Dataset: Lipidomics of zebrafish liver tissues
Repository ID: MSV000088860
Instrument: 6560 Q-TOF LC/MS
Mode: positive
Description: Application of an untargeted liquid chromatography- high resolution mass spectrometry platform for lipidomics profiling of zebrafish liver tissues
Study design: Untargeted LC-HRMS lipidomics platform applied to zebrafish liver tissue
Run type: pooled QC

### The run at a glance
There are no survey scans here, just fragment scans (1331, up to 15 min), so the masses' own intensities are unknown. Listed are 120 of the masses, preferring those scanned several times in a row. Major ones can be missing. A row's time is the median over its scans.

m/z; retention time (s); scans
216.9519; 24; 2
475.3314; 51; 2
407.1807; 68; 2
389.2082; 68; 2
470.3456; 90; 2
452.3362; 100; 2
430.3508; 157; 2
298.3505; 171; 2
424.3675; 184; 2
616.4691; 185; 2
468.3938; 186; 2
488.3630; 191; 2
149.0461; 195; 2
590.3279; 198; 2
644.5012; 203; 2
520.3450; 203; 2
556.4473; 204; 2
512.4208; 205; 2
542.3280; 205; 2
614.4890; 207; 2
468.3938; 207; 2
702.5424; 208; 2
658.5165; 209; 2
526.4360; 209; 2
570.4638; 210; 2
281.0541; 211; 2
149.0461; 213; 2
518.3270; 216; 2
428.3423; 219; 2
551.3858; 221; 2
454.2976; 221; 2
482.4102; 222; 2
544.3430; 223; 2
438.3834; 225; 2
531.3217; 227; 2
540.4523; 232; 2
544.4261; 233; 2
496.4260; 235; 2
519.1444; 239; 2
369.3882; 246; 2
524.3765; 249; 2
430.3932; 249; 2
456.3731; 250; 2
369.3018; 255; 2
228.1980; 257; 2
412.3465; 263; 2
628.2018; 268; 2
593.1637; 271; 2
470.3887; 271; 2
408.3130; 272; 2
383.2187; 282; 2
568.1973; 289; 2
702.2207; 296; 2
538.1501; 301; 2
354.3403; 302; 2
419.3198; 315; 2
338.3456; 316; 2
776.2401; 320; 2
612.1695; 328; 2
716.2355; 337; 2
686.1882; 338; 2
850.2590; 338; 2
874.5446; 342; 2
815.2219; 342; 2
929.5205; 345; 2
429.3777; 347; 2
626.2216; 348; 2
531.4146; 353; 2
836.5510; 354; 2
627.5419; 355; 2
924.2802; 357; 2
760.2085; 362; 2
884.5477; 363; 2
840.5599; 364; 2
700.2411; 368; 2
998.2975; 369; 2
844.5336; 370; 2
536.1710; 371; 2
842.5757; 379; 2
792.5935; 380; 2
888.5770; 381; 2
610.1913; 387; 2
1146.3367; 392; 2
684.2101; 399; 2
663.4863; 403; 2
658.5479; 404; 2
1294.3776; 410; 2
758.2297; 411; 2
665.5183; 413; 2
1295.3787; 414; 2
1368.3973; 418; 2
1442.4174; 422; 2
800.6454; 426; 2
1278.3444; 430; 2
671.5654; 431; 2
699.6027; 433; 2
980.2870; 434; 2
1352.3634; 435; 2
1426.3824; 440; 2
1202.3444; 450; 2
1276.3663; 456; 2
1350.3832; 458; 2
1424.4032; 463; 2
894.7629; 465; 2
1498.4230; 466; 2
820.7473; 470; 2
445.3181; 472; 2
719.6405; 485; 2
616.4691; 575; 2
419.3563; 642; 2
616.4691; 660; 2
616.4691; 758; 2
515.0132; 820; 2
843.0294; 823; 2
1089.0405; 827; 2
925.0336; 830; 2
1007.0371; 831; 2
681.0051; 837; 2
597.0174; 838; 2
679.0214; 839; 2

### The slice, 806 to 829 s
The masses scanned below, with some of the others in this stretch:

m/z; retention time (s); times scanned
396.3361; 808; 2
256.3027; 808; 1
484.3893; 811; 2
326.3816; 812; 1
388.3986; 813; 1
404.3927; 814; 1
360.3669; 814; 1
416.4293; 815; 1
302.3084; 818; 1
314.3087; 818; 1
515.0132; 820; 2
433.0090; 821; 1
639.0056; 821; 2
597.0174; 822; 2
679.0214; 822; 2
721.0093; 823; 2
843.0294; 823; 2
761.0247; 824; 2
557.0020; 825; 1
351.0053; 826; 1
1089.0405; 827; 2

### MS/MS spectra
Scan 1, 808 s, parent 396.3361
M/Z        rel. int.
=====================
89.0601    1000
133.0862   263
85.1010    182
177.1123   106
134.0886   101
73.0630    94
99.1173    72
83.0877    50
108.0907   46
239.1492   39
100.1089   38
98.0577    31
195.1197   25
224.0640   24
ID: C20H46NO6+; most likely C20H42O6 as [M+NH4]+. No structure assigned. (p = 0.94). Class: Organooxygen compounds.
Ranked candidates for C20H42O6 [M+NH4]+:
  2-[2-[2-[2-(2-decoxyethoxy)ethoxy]ethoxy]ethoxy]ethanol, CCCCCCCCCCOCCOCCOCCOCCOCCO: 52%
  CCCCC(C)CCCCOCCOCCOCCOCCOCCO: 6%
  CCCCCCC(C)CCOCCOCCOCCOCCOCCO: 5%
  CC(C)CCCCCCCOCCOCCOCCOCCOCCO: 4%
  CCCCCC(C)CCCOCCOCCOCCOCCOCCO: 4%
  none of these: 29%
Fragment ions:
  177.1123 C8H17O4+
  133.0862 C6H13O3+
  99.1173 C7H15+
  89.0601 C4H9O2+
  85.1010 C6H13+

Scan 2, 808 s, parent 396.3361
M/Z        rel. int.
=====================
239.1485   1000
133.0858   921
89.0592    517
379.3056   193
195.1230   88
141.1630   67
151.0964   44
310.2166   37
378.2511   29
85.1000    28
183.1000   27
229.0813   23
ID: C20H46NO6+; most likely C20H42O6 as [M+NH4]+. No structure assigned. (p = 0.98). Class: Organooxygen compounds.
Ranked candidates for C20H42O6 [M+NH4]+:
  2-[2-[2-[2-(2-decoxyethoxy)ethoxy]ethoxy]ethoxy]ethanol, CCCCCCCCCCOCCOCCOCCOCCOCCO: 56%
  CCCCC(C)CCCCOCCOCCOCCOCCOCCO: 6%
  CCCCCC(CCC)COCCOCCOCCOCCOCCO: 4%
  none of these: 34%
Fragment ions:
  379.3056 C20H43O6+ (loss of NH3)
  239.1485 C10H23O6+ (loss of C10H23N)
  195.1230 C8H19O5+
  151.0964 C6H15O4+
  141.1630 C10H21+
  133.0858 C6H13O3+
  89.0592 C4H9O2+

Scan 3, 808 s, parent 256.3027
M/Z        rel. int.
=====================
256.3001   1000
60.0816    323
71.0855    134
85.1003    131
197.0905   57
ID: Composition C17H38N+; not identified further. (p = 1.00). Class: Organonitrogen compounds.
Fragment ions:
  256.3001 C17H38N+ (precursor)
  85.1003 C6H13+ (loss of C11H25N)
  71.0855 C5H11+ (loss of C12H27N)
  60.0816 C3H10N+ (loss of C14H28)

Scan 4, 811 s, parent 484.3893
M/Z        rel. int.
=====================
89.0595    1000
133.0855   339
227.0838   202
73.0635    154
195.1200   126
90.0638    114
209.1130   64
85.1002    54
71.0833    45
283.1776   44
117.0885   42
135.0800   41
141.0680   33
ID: C24H54NO8+; most likely C24H50O8 as [M+NH4]+. No structure assigned. (p = 0.92). Class: Organooxygen compounds.
Fragment ions:
  135.0800 C9H11O+
  133.0855 C6H13O3+
  89.0595 C4H9O2+
  85.1002 C6H13+

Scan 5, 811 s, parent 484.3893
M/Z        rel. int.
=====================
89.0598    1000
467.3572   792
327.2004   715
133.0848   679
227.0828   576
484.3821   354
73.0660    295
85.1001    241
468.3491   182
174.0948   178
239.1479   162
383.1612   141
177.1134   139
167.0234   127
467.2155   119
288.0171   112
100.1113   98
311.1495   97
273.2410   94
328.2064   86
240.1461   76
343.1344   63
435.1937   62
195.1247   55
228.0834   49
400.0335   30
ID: C24H54NO8+; most likely C24H50O8 as [M+NH4]+. No structure assigned. (p = 0.88). Class: Organooxygen compounds. This scan alone may not settle the call.
Ranked candidates for C24H50O8 [M+NH4]+:
  CCCCCCCCCCOCCOCCOCCOCCOCCOCCOCCO: 25%
  CCCCCC(CCC)COCCOCCOCCOCCOCCOCCOCCO: 4%
  CCCCCCCCC(C)OCCOCCOCCOCCOCCOCCOCCO (in silico): 4%
  none of these: 67%
Fragment ions:
  484.3821 C24H54NO8+ (precursor)
  467.3572 C24H51O8+ (loss of NH3)
  327.2004 C14H31O8+ (loss of C10H23N)
  239.1479 C10H23O6+
  133.0848 C6H13O3+
  89.0598 C4H9O2+
  85.1001 C6H13+

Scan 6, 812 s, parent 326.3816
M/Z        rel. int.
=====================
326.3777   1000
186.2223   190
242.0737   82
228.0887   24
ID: Didecyl-dimethylammonium, CCCCCCCCCC[N+](C)(C)CCCCCCCCCC or a close isomer (C22H48N, [M]+). (p = 0.90). Class: Organonitrogen compounds.
Fragment ions:
  326.3777 C22H48N+ (precursor)
  186.2223 C12H28N+ (loss of C10H20)

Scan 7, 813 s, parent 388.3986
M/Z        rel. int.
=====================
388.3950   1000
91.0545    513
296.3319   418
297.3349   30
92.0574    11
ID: N-Benzyldimethylstearyl ammonium, CCCCCCCCCCCCCCCCCC[N+](C)(C)Cc1ccccc1 or a close isomer (C27H50N, [M]+). (p = 0.96). Class: Benzene and substituted derivatives.
Fragment ions:
  388.3950 C27H50N+ (precursor)
  296.3319 C20H42N+ (loss of C7H8)
  91.0545 C7H7+

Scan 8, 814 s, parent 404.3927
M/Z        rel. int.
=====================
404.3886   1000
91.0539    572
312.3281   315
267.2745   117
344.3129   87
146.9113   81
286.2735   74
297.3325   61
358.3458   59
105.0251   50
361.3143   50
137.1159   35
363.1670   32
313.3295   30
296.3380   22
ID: Best ion formula, uncertain: C27H50NO+. This ion alone may not settle the call.

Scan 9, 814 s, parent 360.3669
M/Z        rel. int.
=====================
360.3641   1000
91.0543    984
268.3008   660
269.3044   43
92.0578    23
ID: Cetalkonium, CCCCCCCCCCCCCCCC[N+](C)(C)Cc1ccccc1 or a close isomer (C25H46N, [M]+). (p = 0.97). Class: Benzene and substituted derivatives.
Fragment ions:
  360.3641 C25H46N+ (precursor)
  268.3008 C18H38N+ (loss of C7H8)
  91.0543 C7H7+

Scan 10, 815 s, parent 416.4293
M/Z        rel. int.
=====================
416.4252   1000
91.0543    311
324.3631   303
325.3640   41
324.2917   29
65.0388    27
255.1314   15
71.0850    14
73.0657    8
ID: Tentatively benzyl-icosyl-dimethylazanium, CCCCCCCCCCCCCCCCCCCC[N+](C)(C)Cc1ccccc1 or a related isomer (C29H54N, [M]+). (p = 0.51). Class: Benzene and substituted derivatives.
Ranked candidates:
  benzyl-icosyl-dimethylazanium, CCCCCCCCCCCCCCCCCCCC[N+](C)(C)Cc1ccccc1 as [M]+: 41%
  N-benzyldocosan-1-amine, CCCCCCCCCCCCCCCCCCCCCCNCc1ccccc1 as [M+H]+: 5%
  none of these: 54%
Fragment ions:
  416.4252 C29H54N+ (precursor)
  324.3631 C22H46N+ (loss of C7H8)
  91.0543 C7H7+
  71.0850 C5H11+
  65.0388 C5H5+

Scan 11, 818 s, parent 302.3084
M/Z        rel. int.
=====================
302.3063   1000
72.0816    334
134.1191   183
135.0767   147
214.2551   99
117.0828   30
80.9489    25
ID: Composition C18H40NO2+; not identified further. This scan alone may not settle the call.

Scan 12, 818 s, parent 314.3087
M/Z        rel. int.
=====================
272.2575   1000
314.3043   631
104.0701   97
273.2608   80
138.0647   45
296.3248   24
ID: Best ion formula, uncertain: C19H40NO2+. (p = 0.79).
Fragment ions:
  314.3043 C19H40NO2+ (precursor)
  272.2575 C16H34NO2+ (loss of C3H6)
  104.0701 C4H10NO2+

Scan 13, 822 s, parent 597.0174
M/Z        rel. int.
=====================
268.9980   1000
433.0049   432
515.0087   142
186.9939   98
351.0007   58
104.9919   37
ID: Likely salt cluster ion: C14H21O14Na8+. (p = 0.87)

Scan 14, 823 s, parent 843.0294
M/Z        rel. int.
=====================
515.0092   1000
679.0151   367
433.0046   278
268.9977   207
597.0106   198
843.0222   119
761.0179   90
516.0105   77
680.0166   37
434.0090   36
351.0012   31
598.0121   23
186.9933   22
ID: Likely salt cluster ion: C20H30O20Na11+. (p = 0.83)

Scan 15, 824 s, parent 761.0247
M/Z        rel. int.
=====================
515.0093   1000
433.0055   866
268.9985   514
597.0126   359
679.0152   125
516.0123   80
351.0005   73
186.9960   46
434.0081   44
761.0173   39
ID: Likely salt cluster ion: C18H27O18Na10+. (p = 0.86)

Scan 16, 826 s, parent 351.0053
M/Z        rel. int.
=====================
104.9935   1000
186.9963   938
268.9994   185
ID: Likely salt cluster ion: C8H12O8Na5+. (p = 0.97)

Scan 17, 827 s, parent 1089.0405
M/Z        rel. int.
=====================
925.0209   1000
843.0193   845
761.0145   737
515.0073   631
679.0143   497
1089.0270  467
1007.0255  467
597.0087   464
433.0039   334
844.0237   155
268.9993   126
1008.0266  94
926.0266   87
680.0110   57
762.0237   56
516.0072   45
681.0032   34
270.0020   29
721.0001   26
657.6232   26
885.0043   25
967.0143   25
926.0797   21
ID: Likely salt cluster ion: C26H39O26Na14+. (p = 0.90)

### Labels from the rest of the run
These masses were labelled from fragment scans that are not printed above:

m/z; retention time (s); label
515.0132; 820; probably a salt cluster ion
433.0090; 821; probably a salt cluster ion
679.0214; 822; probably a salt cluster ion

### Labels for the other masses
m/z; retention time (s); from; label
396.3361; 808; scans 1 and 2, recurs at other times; probably C20H42O6 [M+NH4]+ (perhaps background, or a peak's tail)
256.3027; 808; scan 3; C17H38N+
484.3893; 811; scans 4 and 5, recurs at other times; probably C24H50O8 [M+NH4]+ (perhaps background, or a peak's tail)
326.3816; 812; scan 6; Didecyl-dimethylammonium or an isomer, C22H48N [M]+, usually a lab contaminant
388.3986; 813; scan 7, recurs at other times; N-Benzyldimethylstearyl ammonium or an isomer, C27H50N [M]+, usually a lab contaminant (perhaps background, or a peak's tail)
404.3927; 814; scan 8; tentatively C27H50NO+
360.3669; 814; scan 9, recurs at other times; Cetalkonium or an isomer, C25H46N [M]+, usually a lab contaminant (perhaps background, or a peak's tail)
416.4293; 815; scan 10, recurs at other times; tentatively benzyl-icosyl-dimethylazanium or an isomer, C29H54N [M]+ (perhaps background, or a peak's tail)
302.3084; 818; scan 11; probably C18H40NO2+
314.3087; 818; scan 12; tentatively C19H40NO2+
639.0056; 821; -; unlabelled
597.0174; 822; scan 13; probably a salt cluster ion
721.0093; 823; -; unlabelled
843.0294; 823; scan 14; probably a salt cluster ion
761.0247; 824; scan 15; probably a salt cluster ion
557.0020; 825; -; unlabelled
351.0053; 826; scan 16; probably a salt cluster ion
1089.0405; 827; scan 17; probably a salt cluster ion